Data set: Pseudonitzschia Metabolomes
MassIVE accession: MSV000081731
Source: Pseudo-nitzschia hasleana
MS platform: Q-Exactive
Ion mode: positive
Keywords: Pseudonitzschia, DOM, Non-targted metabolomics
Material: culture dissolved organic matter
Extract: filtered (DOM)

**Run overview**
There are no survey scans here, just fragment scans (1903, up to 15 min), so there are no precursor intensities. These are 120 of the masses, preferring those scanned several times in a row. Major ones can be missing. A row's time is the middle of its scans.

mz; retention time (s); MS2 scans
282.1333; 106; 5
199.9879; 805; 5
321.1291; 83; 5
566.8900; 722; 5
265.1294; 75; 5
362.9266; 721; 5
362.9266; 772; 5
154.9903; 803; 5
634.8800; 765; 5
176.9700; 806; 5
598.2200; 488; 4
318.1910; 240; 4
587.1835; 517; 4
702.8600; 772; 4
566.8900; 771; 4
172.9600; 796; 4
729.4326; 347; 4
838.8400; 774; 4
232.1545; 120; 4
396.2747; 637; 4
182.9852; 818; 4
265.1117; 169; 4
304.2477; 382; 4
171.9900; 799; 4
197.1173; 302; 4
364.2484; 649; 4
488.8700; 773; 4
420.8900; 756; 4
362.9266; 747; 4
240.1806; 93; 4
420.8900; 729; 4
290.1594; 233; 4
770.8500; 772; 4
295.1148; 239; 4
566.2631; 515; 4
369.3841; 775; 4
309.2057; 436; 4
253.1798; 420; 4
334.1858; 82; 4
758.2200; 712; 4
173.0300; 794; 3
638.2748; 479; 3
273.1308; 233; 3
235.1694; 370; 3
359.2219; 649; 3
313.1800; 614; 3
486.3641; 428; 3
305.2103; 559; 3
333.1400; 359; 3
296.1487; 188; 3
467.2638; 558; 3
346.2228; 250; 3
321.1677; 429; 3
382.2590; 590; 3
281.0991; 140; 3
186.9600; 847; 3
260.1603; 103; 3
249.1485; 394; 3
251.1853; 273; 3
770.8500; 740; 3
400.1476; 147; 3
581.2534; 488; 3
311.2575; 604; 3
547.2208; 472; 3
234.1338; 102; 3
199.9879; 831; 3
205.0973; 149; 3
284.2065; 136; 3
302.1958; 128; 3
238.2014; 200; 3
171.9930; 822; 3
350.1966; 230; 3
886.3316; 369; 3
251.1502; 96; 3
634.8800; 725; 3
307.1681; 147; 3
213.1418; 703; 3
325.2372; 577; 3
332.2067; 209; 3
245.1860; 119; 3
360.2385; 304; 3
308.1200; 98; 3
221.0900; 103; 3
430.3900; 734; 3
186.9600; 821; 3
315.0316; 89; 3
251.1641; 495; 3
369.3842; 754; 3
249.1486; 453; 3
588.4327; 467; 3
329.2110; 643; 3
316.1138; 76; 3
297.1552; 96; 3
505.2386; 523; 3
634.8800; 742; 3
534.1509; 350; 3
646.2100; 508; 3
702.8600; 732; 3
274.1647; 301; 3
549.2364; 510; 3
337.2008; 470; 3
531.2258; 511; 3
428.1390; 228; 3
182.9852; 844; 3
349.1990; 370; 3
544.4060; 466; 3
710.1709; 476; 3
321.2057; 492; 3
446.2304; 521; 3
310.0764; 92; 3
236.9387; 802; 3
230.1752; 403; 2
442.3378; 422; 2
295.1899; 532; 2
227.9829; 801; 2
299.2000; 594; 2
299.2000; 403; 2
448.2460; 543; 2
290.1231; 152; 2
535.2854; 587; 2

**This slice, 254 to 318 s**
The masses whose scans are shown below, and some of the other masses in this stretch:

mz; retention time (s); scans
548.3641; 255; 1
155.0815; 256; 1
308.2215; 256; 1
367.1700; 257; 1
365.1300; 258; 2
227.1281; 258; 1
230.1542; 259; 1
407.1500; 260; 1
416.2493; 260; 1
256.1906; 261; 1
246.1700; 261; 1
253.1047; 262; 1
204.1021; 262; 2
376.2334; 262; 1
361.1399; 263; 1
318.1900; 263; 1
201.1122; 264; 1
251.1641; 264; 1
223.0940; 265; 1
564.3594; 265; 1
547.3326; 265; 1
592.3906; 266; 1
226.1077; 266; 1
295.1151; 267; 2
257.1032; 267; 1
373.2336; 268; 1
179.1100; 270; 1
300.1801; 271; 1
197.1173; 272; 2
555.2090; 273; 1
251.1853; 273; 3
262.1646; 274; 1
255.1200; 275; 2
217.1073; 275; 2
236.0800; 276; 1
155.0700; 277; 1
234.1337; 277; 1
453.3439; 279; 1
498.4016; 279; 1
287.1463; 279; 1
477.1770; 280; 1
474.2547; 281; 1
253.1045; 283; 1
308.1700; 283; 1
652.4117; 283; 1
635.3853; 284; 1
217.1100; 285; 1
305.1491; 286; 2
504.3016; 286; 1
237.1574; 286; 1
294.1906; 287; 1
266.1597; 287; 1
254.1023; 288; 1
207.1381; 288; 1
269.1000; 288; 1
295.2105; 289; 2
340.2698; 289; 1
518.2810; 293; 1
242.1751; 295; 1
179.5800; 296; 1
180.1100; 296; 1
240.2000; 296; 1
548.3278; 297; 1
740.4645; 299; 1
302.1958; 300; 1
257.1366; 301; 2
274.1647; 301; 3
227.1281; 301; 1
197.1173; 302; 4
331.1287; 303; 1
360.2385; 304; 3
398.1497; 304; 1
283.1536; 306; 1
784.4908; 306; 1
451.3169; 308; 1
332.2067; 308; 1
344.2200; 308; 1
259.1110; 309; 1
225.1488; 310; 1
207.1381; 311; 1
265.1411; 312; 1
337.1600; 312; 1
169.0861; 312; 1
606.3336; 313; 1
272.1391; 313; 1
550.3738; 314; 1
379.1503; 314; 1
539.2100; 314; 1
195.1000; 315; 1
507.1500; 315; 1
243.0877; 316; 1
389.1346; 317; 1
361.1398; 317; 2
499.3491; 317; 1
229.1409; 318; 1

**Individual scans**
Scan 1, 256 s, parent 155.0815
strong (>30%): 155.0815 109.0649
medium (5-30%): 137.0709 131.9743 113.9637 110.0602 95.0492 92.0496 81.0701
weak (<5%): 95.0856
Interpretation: Likely formula C7H10N2O2 ([M+H]+, ion C7H11N2O2+).

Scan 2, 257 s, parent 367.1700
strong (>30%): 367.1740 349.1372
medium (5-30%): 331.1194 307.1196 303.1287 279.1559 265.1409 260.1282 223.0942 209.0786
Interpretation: Not annotated.

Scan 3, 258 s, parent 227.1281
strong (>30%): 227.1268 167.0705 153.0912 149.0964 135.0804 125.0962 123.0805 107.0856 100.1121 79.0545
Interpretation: Likely formula C12H18O4 ([M+H]+, ion C12H19O4+).
Peak formulas, by exact mass: 79.0545 = C6H7+; 107.0856 = C8H11+; 123.0805 = C8H11O+; 125.0962 = C8H13O+; 135.0804 = C9H11O+; 149.0964 = C10H13O+; 153.0912 = C9H13O2+; 167.0705 = C9H11O3+; 227.1268 = C12H19O4+ precursor

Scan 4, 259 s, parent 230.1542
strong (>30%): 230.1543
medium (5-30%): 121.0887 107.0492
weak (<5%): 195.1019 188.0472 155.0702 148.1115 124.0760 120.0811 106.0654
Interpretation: Likely formula C15H19NO ([M+H]+, ion C15H20NO+).
Peak formulas, by exact mass: 106.0654 = C7H8N+; 107.0492 = C7H7O+; 120.0811 = C8H10N+; 121.0887 = C8H11N+•; 124.0760 = C7H10NO+; 148.1115 = C10H14N+; 230.1543 = C15H20NO+ precursor

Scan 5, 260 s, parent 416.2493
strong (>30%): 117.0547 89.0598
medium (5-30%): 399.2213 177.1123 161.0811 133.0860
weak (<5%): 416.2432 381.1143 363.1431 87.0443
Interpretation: Tentatively COC(=O)COCCOCCOCCOCCOCCOCCOCCO or a related isomer (C17H34O10, [M+NH4]+). Likely class: Carboxylic acids and derivatives.
Peak formulas, by exact mass: 89.0598 = C4H9O2+; 117.0547 = C5H9O3+; 133.0860 = C6H13O3+; 161.0811 = C7H13O4+; 177.1123 = C8H17O4+
Candidates for C17H34O10 [M+NH4]+, with the chance of each: COC(=O)COCCOCCOCCOCCOCCOCCOCCO 38%; none of these 62%

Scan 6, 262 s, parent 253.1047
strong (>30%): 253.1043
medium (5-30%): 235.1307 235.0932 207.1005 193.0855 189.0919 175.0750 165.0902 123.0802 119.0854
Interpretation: Tentative composition C11H18NaO5+.
Peak formulas, by exact mass: 119.0854 = C9H11+; 123.0802 = C8H11O+; 175.0750 = C11H11O2+; 193.0855 = C11H13O3+; 253.1043 = C11H18NaO5+ precursor

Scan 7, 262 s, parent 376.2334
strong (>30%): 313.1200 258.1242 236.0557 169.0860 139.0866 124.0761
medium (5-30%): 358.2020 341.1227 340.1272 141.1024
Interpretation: Tentative composition C18H34NO7+. This scan alone may not settle the call.

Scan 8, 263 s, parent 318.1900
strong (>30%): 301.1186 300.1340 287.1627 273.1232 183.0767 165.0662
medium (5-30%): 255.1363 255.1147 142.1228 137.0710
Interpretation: Tentative composition C15H28NO6+. This scan alone may not settle the call. Much of the strong signal is not assigned to this ion.

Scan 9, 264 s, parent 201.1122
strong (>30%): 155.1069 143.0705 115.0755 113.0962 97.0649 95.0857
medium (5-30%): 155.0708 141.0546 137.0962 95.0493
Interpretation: The ion is C10H17O4+. Possibly formed in the source.
Peak formulas, by exact mass: 95.0493 = C6H7O+; 95.0857 = C7H11+; 97.0649 = C6H9O+; 113.0962 = C7H13O+; 115.0755 = C6H11O2+; 137.0962 = C9H13O+; 141.0546 = C7H9O3+; 143.0705 = C7H11O3+; 155.0708 = C8H11O3+; 155.1069 = C9H15O2+

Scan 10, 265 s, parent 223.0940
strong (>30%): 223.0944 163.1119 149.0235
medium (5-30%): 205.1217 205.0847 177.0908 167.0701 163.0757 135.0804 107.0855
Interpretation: Tentative composition C10H16NaO4+.

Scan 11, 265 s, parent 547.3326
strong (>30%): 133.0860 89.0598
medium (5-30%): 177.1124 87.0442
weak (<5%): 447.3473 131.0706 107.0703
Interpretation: [M+H]+ of C24H50O13, probably dodecaethylene glycol, OCCOCCOCCOCCOCCOCCOCCOCCOCCOCCOCCOCCO. Likely class: Organooxygen compounds.
Peak formulas, by exact mass: 87.0442 = C4H7O2+; 89.0598 = C4H9O2+ from *CCOCCO; 133.0860 = C6H13O3+ from *CCOCCOCCO; 177.1124 = C8H17O4+ from *CCOCCOCCOCCO
Candidates for C24H50O13 [M+H]+, with the chance of each: dodecaethylene glycol, OCCOCCOCCOCCOCCOCCOCCOCCOCCOCCOCCOCCO 84%; none of these 16%

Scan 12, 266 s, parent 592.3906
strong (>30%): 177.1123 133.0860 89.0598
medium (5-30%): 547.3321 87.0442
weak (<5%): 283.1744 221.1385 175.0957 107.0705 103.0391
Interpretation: Tentatively OCCOCCOCCOCCOCCOCCCCOCCOCCOCCOCCOCCOCCO or a related isomer (C26H54O13, [M+NH4]+). Likely class: Organooxygen compounds.
Peak formulas, by exact mass: 87.0442 = C4H7O2+; 89.0598 = C4H9O2+; 133.0860 = C6H13O3+; 177.1123 = C8H17O4+; 221.1385 = C10H21O5+; 547.3321 = C24H51O13+

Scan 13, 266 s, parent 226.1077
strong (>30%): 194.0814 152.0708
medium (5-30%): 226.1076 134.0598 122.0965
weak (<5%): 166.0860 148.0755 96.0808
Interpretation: Likely formula C11H15NO4 ([M+H]+, ion C11H16NO4+).
Peak formulas, by exact mass: 122.0965 = C8H12N+; 134.0598 = C8H8NO+; 152.0708 = C8H10NO2+; 194.0814 = C10H12NO3+; 226.1076 = C11H16NO4+ precursor

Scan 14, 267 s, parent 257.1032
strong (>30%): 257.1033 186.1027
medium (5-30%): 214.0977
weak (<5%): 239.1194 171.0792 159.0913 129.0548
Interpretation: [M+H]+ of C13H12N4O2, probably Lumiflavin, Cc1cc2nc3c(O)nc(=O)nc-3n(C)c2cc1C. Likely class: Pteridines and derivatives.
Peak formulas, by exact mass: 186.1027 = C11H12N3+; 214.0977 = C12H12N3O+; 257.1033 = C13H13N4O2+ precursor
Candidates for C13H12N4O2 [M+H]+, with the chance of each: Lumiflavin, Cc1cc2nc3c(O)nc(=O)nc-3n(C)c2cc1C 82%; none of these 18%

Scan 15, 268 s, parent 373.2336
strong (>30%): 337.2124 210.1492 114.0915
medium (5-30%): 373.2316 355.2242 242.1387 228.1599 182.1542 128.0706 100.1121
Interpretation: Tentatively O=C(O)CCCCC(=O)NCCCCCCNC(=O)CCCCC(=O)O or a related isomer (C18H32N2O6, [M+H]+). Likely class: Carboxylic acids and derivatives.
Peak formulas, by exact mass: 100.1121 = C6H14N+; 114.0915 = C6H12NO+; 128.0706 = C6H10NO2+; 182.1542 = C11H20NO+; 210.1492 = C12H20NO2+; 228.1599 = C12H22NO3+; 242.1387 = C12H20NO4+; 337.2124 = C18H29N2O4+; 355.2242 = C18H31N2O5+; 373.2316 = C18H33N2O6+ precursor
Candidates for C18H32N2O6 [M+H]+, with the chance of each: O=C(O)CCCCC(=O)NCCCCCCNC(=O)CCCCC(=O)O 25%; none of these 75%

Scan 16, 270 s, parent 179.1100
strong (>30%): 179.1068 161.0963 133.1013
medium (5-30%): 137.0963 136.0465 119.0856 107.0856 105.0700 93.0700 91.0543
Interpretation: Unassigned.

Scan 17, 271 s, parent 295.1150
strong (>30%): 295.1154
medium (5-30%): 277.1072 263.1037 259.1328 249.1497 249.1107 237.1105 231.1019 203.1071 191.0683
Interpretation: Tentative composition C13H20NaO6+. Another ion of the same compound would help confirm this.
Peak formulas, by exact mass: 191.0683 = C9H12NaO3+; 203.1071 = C13H15O2+; 237.1105 = C11H18NaO4+; 249.1107 = C12H18NaO4+; 295.1154 = C13H20NaO6+ precursor

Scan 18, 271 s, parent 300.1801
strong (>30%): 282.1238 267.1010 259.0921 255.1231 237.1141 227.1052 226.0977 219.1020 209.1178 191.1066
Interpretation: Neutral losses: C2H7N to 255.1231, C3H9NO2 to 209.1178.

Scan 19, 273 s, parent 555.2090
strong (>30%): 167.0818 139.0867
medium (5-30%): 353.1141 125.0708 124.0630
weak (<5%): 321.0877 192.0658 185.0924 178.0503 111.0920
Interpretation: Tentative formulas, best first: C27H31N4O9+ 0.20. Small ions: 167.0818 C8H11N2O2+, 139.0867 C7H11N2O+, 125.0708 C6H9N2O+.

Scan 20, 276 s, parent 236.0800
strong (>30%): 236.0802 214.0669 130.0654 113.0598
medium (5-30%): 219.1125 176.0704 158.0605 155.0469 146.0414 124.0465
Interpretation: Small ions: 130.0654 C9H8N+, 113.0598 C6H9O2+.

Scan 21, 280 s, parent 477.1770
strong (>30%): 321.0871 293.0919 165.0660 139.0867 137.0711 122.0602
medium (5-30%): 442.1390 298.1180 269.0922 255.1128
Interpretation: Tentative formulas, best first: C25H25N4O6+ 0.21. Neutral losses: H2O + NH3 to 442.1390. Small ions: 139.0867 C7H11N2O+, 137.0711 C7H9N2O+, 122.0602 C7H8NO+.

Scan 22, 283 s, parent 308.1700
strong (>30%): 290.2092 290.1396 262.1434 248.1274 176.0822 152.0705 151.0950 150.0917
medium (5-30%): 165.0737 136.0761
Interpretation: Small ions: 150.0917 C9H12NO+, 136.0761 C8H10NO+.

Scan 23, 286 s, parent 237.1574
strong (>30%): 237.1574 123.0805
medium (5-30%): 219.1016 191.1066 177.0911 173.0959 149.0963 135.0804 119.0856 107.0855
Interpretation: Likely formula C11H22N2O2 ([M+Na]+, ion C11H22N2NaO2+). Another ion of the same compound would help confirm this.
Peak formulas, by exact mass: 107.0855 = C8H11+; 119.0856 = C9H11+; 123.0805 = C8H11O+; 135.0804 = C9H11O+; 149.0963 = C10H13O+; 237.1574 = C11H22N2NaO2+ precursor

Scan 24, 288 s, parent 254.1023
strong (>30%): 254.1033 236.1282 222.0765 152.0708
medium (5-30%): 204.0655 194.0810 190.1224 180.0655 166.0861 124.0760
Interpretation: The ion is C12H16NO5+.
Peak formulas, by exact mass: 124.0760 = C7H10NO+; 152.0708 = C8H10NO2+; 166.0861 = C9H12NO2+; 180.0655 = C9H10NO3+; 194.0810 = C10H12NO3+; 204.0655 = C11H10NO3+; 222.0765 = C11H12NO4+; 254.1033 = C12H16NO5+ precursor

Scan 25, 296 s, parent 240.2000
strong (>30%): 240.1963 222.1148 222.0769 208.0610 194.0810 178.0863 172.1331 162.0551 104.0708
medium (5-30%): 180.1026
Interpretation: Unknown.

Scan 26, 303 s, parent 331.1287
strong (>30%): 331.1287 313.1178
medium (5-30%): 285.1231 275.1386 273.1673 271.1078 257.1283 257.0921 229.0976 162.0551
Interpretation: The ion is C17H19N2O5+.
Peak formulas, by exact mass: 162.0551 = C9H8NO2+; 229.0976 = C13H13N2O2+; 257.0921 = C14H13N2O3+; 257.1283 = C15H17N2O2+; 271.1078 = C15H15N2O3+; 275.1386 = C15H19N2O3+; 285.1231 = C16H17N2O3+; 313.1178 = C17H17N2O4+; 331.1287 = C17H19N2O5+ precursor

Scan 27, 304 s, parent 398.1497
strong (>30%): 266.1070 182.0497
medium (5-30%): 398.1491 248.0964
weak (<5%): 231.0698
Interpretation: [M+H]+ of C16H23N5O5S, probably 2-Methylthioribosyl-trans-zeatin, CSc1nc(NCC=C(C)CO)c2ncn(C3OC(CO)C(O)C3O)c2n1.
Peak formulas, by exact mass: 182.0497 = C6H8N5S+; 248.0964 = C11H14N5S+; 266.1070 = C11H16N5OS+ from *n1cnc2c(NCC=C(C)CO)nc(SC)nc21; 398.1491 = C16H24N5O5S+ precursor
Candidates for C16H23N5O5S [M+H]+, with the chance of each: 2-Methylthioribosyl-trans-zeatin, CSc1nc(NCC=C(C)CO)c2ncn(C3OC(CO)C(O)C3O)c2n1 71%; none of these 29%

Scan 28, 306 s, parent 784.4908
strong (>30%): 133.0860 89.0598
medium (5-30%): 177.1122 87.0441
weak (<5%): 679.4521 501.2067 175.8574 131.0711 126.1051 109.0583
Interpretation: [M+NH4]+ of C34H70O18, probably HO-PEG17-OH, OCCOCCOCCOCCOCCOCCOCCOCCOCCOCCOCCOCCOCCOCCOCCOCCOCCO. Likely class: Organooxygen compounds.
Peak formulas, by exact mass: 87.0441 = C4H7O2+; 89.0598 = C4H9O2+ from *CCOCCO; 133.0860 = C6H13O3+ from *CCOCCOCCO; 177.1122 = C8H17O4+ from *CCOCCOCCOCCO
Candidates for C34H70O18 [M+NH4]+, with the chance of each: HO-PEG17-OH, OCCOCCOCCOCCOCCOCCOCCOCCOCCOCCOCCOCCOCCOCCOCCOCCOCCO 87%; none of these 13%

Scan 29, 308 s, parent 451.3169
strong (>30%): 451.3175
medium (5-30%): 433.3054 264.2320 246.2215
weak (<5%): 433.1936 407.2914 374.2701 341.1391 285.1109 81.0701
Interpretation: The ion is C25H43N2O5+.
Peak formulas, by exact mass: 81.0701 = C6H9+; 246.2215 = C17H28N+; 264.2320 = C17H30NO+; 374.2701 = C23H36NO3+; 407.2914 = C23H39N2O4+; 433.3054 = C25H41N2O4+; 451.3175 = C25H43N2O5+ precursor

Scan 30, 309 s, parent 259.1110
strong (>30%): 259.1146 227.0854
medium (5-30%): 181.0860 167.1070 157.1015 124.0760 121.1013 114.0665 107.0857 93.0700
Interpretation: Likely formula C11H18N2O3S ([M+H]+, ion C11H19N2O3S+).
Peak formulas, by exact mass: 93.0700 = C7H9+; 107.0857 = C8H11+; 121.1013 = C9H13+; 124.0760 = C7H10NO+; 167.1070 = C10H15O2+; 181.0860 = C10H13O3+; 227.0854 = C10H15N2O2S+
Candidates for C11H18N2O3S [M+H]+, with the chance of each: COC(=O)CCCCC1SCC2NC(=O)NC21 18%; none of these 82%

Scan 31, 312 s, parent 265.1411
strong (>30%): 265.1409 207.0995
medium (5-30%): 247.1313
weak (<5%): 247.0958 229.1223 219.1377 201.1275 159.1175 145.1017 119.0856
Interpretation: Likely formula C13H22O4 ([M+Na]+, ion C13H22NaO4+).
Peak formulas, by exact mass: 119.0856 = C9H11+; 145.1017 = C11H13+; 159.1175 = C12H15+; 207.0995 = C10H16NaO3+; 247.1313 = C13H20NaO3+; 265.1409 = C13H22NaO4+ precursor

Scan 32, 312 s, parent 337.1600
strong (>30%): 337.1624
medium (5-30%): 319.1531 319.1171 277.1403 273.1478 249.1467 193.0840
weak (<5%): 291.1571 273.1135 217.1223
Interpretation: Tentative composition C16H26NaO6+.
Peak formulas, by exact mass: 193.0840 = C9H14NaO3+; 217.1223 = C14H17O2+; 249.1467 = C13H22NaO3+; 291.1571 = C15H24NaO4+; 337.1624 = C16H26NaO6+ precursor

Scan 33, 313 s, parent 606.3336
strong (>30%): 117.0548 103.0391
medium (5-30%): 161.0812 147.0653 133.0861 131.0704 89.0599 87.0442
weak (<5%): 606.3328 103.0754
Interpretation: [M+NH4]+ of C25H48O15, probably COC(=O)COCCOCCOCCOCCOCCOCCOCCOCCOCCOCCOCC(=O)O. Likely class: Carboxylic acids and derivatives.
Peak formulas, by exact mass: 87.0442 = C4H7O2+; 89.0599 = C4H9O2+; 103.0391 = C4H7O3+; 117.0548 = C5H9O3+ from *CCOCC(=O)OC; 131.0704 = C6H11O3+; 133.0861 = C6H13O3+; 147.0653 = C6H11O4+; 161.0812 = C7H13O4+ from *CCOCCOCC(=O)OC; 606.3328 = C25H52NO15+ precursor
Candidates for C25H48O15 [M+NH4]+, with the chance of each: COC(=O)COCCOCCOCCOCCOCCOCCOCCOCCOCCOCCOCC(=O)O 71%; none of these 29%

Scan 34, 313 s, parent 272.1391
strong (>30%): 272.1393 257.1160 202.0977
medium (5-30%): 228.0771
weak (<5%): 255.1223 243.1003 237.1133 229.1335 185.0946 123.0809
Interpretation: Level 4: C15H17N3O2 | [M+H]+.
Peak formulas, by exact mass: 202.0977 = C11H12N3O+; 228.0771 = C12H10N3O2+; 257.1160 = C14H15N3O2+•; 272.1393 = C15H18N3O2+ precursor

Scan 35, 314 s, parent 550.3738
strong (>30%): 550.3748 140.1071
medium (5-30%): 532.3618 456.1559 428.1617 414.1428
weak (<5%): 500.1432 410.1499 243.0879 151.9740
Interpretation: Small ions: 140.1071 C8H14NO+.

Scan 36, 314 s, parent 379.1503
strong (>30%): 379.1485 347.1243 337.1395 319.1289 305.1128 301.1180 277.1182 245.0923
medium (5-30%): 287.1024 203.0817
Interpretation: Likely formula C18H22N2O7 ([M+H]+, ion C18H23N2O7+).
Peak formulas, by exact mass: 203.0817 = C11H11N2O2+; 245.0923 = C13H13N2O3+; 277.1182 = C14H17N2O4+; 287.1024 = C15H15N2O4+; 301.1180 = C16H17N2O4+; 305.1128 = C15H17N2O5+; 319.1289 = C16H19N2O5+; 337.1395 = C16H21N2O6+; 347.1243 = C17H19N2O6+; 379.1485 = C18H23N2O7+ precursor

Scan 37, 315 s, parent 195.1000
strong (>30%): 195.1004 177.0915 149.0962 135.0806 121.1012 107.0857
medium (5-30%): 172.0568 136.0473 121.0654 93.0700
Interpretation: Tentative composition C9H16NaO3+.
Peak formulas, by exact mass: 93.0700 = C7H9+; 107.0857 = C8H11+; 121.0654 = C8H9O+; 121.1012 = C9H13+; 135.0806 = C9H11O+; 195.1004 = C9H16NaO3+ precursor

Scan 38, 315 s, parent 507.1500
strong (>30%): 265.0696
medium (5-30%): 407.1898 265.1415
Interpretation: Likely lumichrome, Cc1cc2nc3[nH]c(=O)[nH]c(=O)c3nc2cc1C or a close isomer (C12H10N4O2, [2M+Na]+). Another ion of the same compound would help confirm this.
Peak formulas, by exact mass: 265.0696 = C12H10N4NaO2+

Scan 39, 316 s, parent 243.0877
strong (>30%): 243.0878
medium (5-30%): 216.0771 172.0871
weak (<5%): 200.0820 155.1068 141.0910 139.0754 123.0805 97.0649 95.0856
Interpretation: Elutes with scan 38, and together they fit one molecule, C12H10N4O2, as [2M+Na]+ there and [M+H]+ here. Likely lumichrome, Cc1cc2nc3[nH]c(=O)[nH]c(=O)c3nc2cc1C or a close isomer (C12H10N4O2, [M+H]+).
Peak formulas, by exact mass: 172.0871 = C10H10N3+; 200.0820 = C11H10N3O+; 216.0771 = C11H10N3O2+; 243.0878 = C12H11N4O2+ precursor

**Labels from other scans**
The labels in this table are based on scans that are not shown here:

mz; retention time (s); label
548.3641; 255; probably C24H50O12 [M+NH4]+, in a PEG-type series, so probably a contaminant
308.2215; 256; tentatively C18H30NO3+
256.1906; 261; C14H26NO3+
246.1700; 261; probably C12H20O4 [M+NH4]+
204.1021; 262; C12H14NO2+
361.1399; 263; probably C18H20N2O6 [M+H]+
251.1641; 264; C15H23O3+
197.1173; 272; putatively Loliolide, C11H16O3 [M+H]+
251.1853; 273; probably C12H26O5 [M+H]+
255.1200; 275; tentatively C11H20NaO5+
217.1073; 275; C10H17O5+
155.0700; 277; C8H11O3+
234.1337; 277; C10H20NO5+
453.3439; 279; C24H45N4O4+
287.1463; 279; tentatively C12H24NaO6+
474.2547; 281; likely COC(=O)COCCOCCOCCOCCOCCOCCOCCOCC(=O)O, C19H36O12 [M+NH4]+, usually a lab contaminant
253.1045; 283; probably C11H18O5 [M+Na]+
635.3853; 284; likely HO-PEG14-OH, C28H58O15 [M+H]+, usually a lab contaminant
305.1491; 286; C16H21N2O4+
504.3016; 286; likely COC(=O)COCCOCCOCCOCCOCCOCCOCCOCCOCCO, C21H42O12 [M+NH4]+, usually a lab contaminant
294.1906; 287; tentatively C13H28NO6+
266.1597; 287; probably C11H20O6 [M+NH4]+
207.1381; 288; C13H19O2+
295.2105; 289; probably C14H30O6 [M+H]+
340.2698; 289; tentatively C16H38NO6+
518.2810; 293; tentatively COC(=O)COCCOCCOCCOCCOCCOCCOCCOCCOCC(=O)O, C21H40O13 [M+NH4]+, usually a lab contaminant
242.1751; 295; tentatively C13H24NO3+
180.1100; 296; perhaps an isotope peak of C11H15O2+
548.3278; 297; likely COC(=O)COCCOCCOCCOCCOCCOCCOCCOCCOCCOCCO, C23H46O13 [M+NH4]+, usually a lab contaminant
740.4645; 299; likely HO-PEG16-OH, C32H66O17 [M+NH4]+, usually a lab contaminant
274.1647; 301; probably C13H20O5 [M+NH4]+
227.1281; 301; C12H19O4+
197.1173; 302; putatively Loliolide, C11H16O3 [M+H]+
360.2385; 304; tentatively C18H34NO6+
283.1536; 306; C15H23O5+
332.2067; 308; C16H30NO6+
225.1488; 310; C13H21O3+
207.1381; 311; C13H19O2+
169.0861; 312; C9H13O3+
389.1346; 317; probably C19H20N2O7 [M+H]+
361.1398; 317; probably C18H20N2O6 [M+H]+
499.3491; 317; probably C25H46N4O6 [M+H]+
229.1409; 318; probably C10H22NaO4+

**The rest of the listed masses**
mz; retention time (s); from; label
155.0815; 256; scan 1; probably C7H10N2O2 [M+H]+
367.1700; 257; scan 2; no label
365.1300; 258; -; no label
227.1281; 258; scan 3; probably C12H18O4 [M+H]+
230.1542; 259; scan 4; probably C15H19NO [M+H]+
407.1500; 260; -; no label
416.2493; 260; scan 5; tentatively COC(=O)COCCOCCOCCOCCOCCOCCOCCO or an isomer, C17H34O10 [M+NH4]+, usually a lab contaminant
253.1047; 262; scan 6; tentatively C11H18NaO5+
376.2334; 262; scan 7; tentatively C18H34NO7+
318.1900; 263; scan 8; tentatively C15H28NO6+ (the spectrum may be mixed)
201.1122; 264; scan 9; C10H17O4+
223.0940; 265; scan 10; tentatively C10H16NaO4+
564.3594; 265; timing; probably [M+NH4]+ of the molecule that gives 547.3326 (likely dodecaethylene glycol), usually a lab contaminant
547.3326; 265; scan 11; likely dodecaethylene glycol, C24H50O13 [M+H]+, usually a lab contaminant
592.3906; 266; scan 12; tentatively OCCOCCOCCOCCOCCOCCCCOCCOCCOCCOCCOCCOCCO or an isomer, C26H54O13 [M+NH4]+, usually a lab contaminant
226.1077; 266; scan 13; probably C11H15NO4 [M+H]+
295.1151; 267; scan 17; tentatively C13H20NaO6+
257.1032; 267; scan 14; likely Lumiflavin, C13H12N4O2 [M+H]+
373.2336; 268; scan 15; tentatively O=C(O)CCCCC(=O)NCCCCCCNC(=O)CCCCC(=O)O or an isomer, C18H32N2O6 [M+H]+, usually a lab contaminant
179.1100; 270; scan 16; no label
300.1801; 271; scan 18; no label
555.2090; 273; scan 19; no label
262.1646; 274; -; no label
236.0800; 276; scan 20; no label
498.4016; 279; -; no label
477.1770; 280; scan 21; no label
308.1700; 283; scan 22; no label
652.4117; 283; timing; probably [M+NH4]+ of the molecule that gives 635.3853 (likely HO-PEG14-OH), usually a lab contaminant
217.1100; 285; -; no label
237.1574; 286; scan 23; probably C11H22N2O2 [M+Na]+
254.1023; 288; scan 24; C12H16NO5+
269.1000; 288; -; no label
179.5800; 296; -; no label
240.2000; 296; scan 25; no label
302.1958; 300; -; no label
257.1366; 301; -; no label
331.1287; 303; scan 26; C17H19N2O5+
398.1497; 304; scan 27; likely 2-Methylthioribosyl-trans-zeatin, C16H23N5O5S [M+H]+
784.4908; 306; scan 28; likely HO-PEG17-OH, C34H70O18 [M+NH4]+, usually a lab contaminant
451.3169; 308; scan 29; C25H43N2O5+
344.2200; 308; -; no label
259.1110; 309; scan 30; probably C11H18N2O3S [M+H]+
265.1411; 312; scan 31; probably C13H22O4 [M+Na]+
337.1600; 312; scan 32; tentatively C16H26NaO6+
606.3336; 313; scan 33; likely COC(=O)COCCOCCOCCOCCOCCOCCOCCOCCOCCOCCOCC(=O)O, C25H48O15 [M+NH4]+, usually a lab contaminant
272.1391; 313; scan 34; probably C15H17N3O2 [M+H]+
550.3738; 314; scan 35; no label
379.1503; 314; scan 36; probably C18H22N2O7 [M+H]+
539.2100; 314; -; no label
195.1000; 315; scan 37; tentatively C9H16NaO3+
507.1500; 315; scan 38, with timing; probably [2M+Na]+ of the molecule that gives 243.0877 (likely lumichrome or an isomer)
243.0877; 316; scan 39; likely lumichrome or an isomer, C12H10N4O2 [M+H]+

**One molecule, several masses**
- At 265 s, 2 masses probably come from one molecule, likely dodecaethylene glycol (C24H50O13), usually a lab contaminant: 547.3326 [M+H]+ and 564.3594 [M+NH4]+.
- At 284 s, 2 masses probably come from one molecule, likely HO-PEG14-OH (C28H58O15), usually a lab contaminant: 635.3853 [M+H]+ and 652.4117 [M+NH4]+.
- At 316 s, 2 masses probably come from one molecule, likely lumichrome or an isomer (C12H10N4O2): 243.0877 [M+H]+ and 507.1500 [2M+Na]+.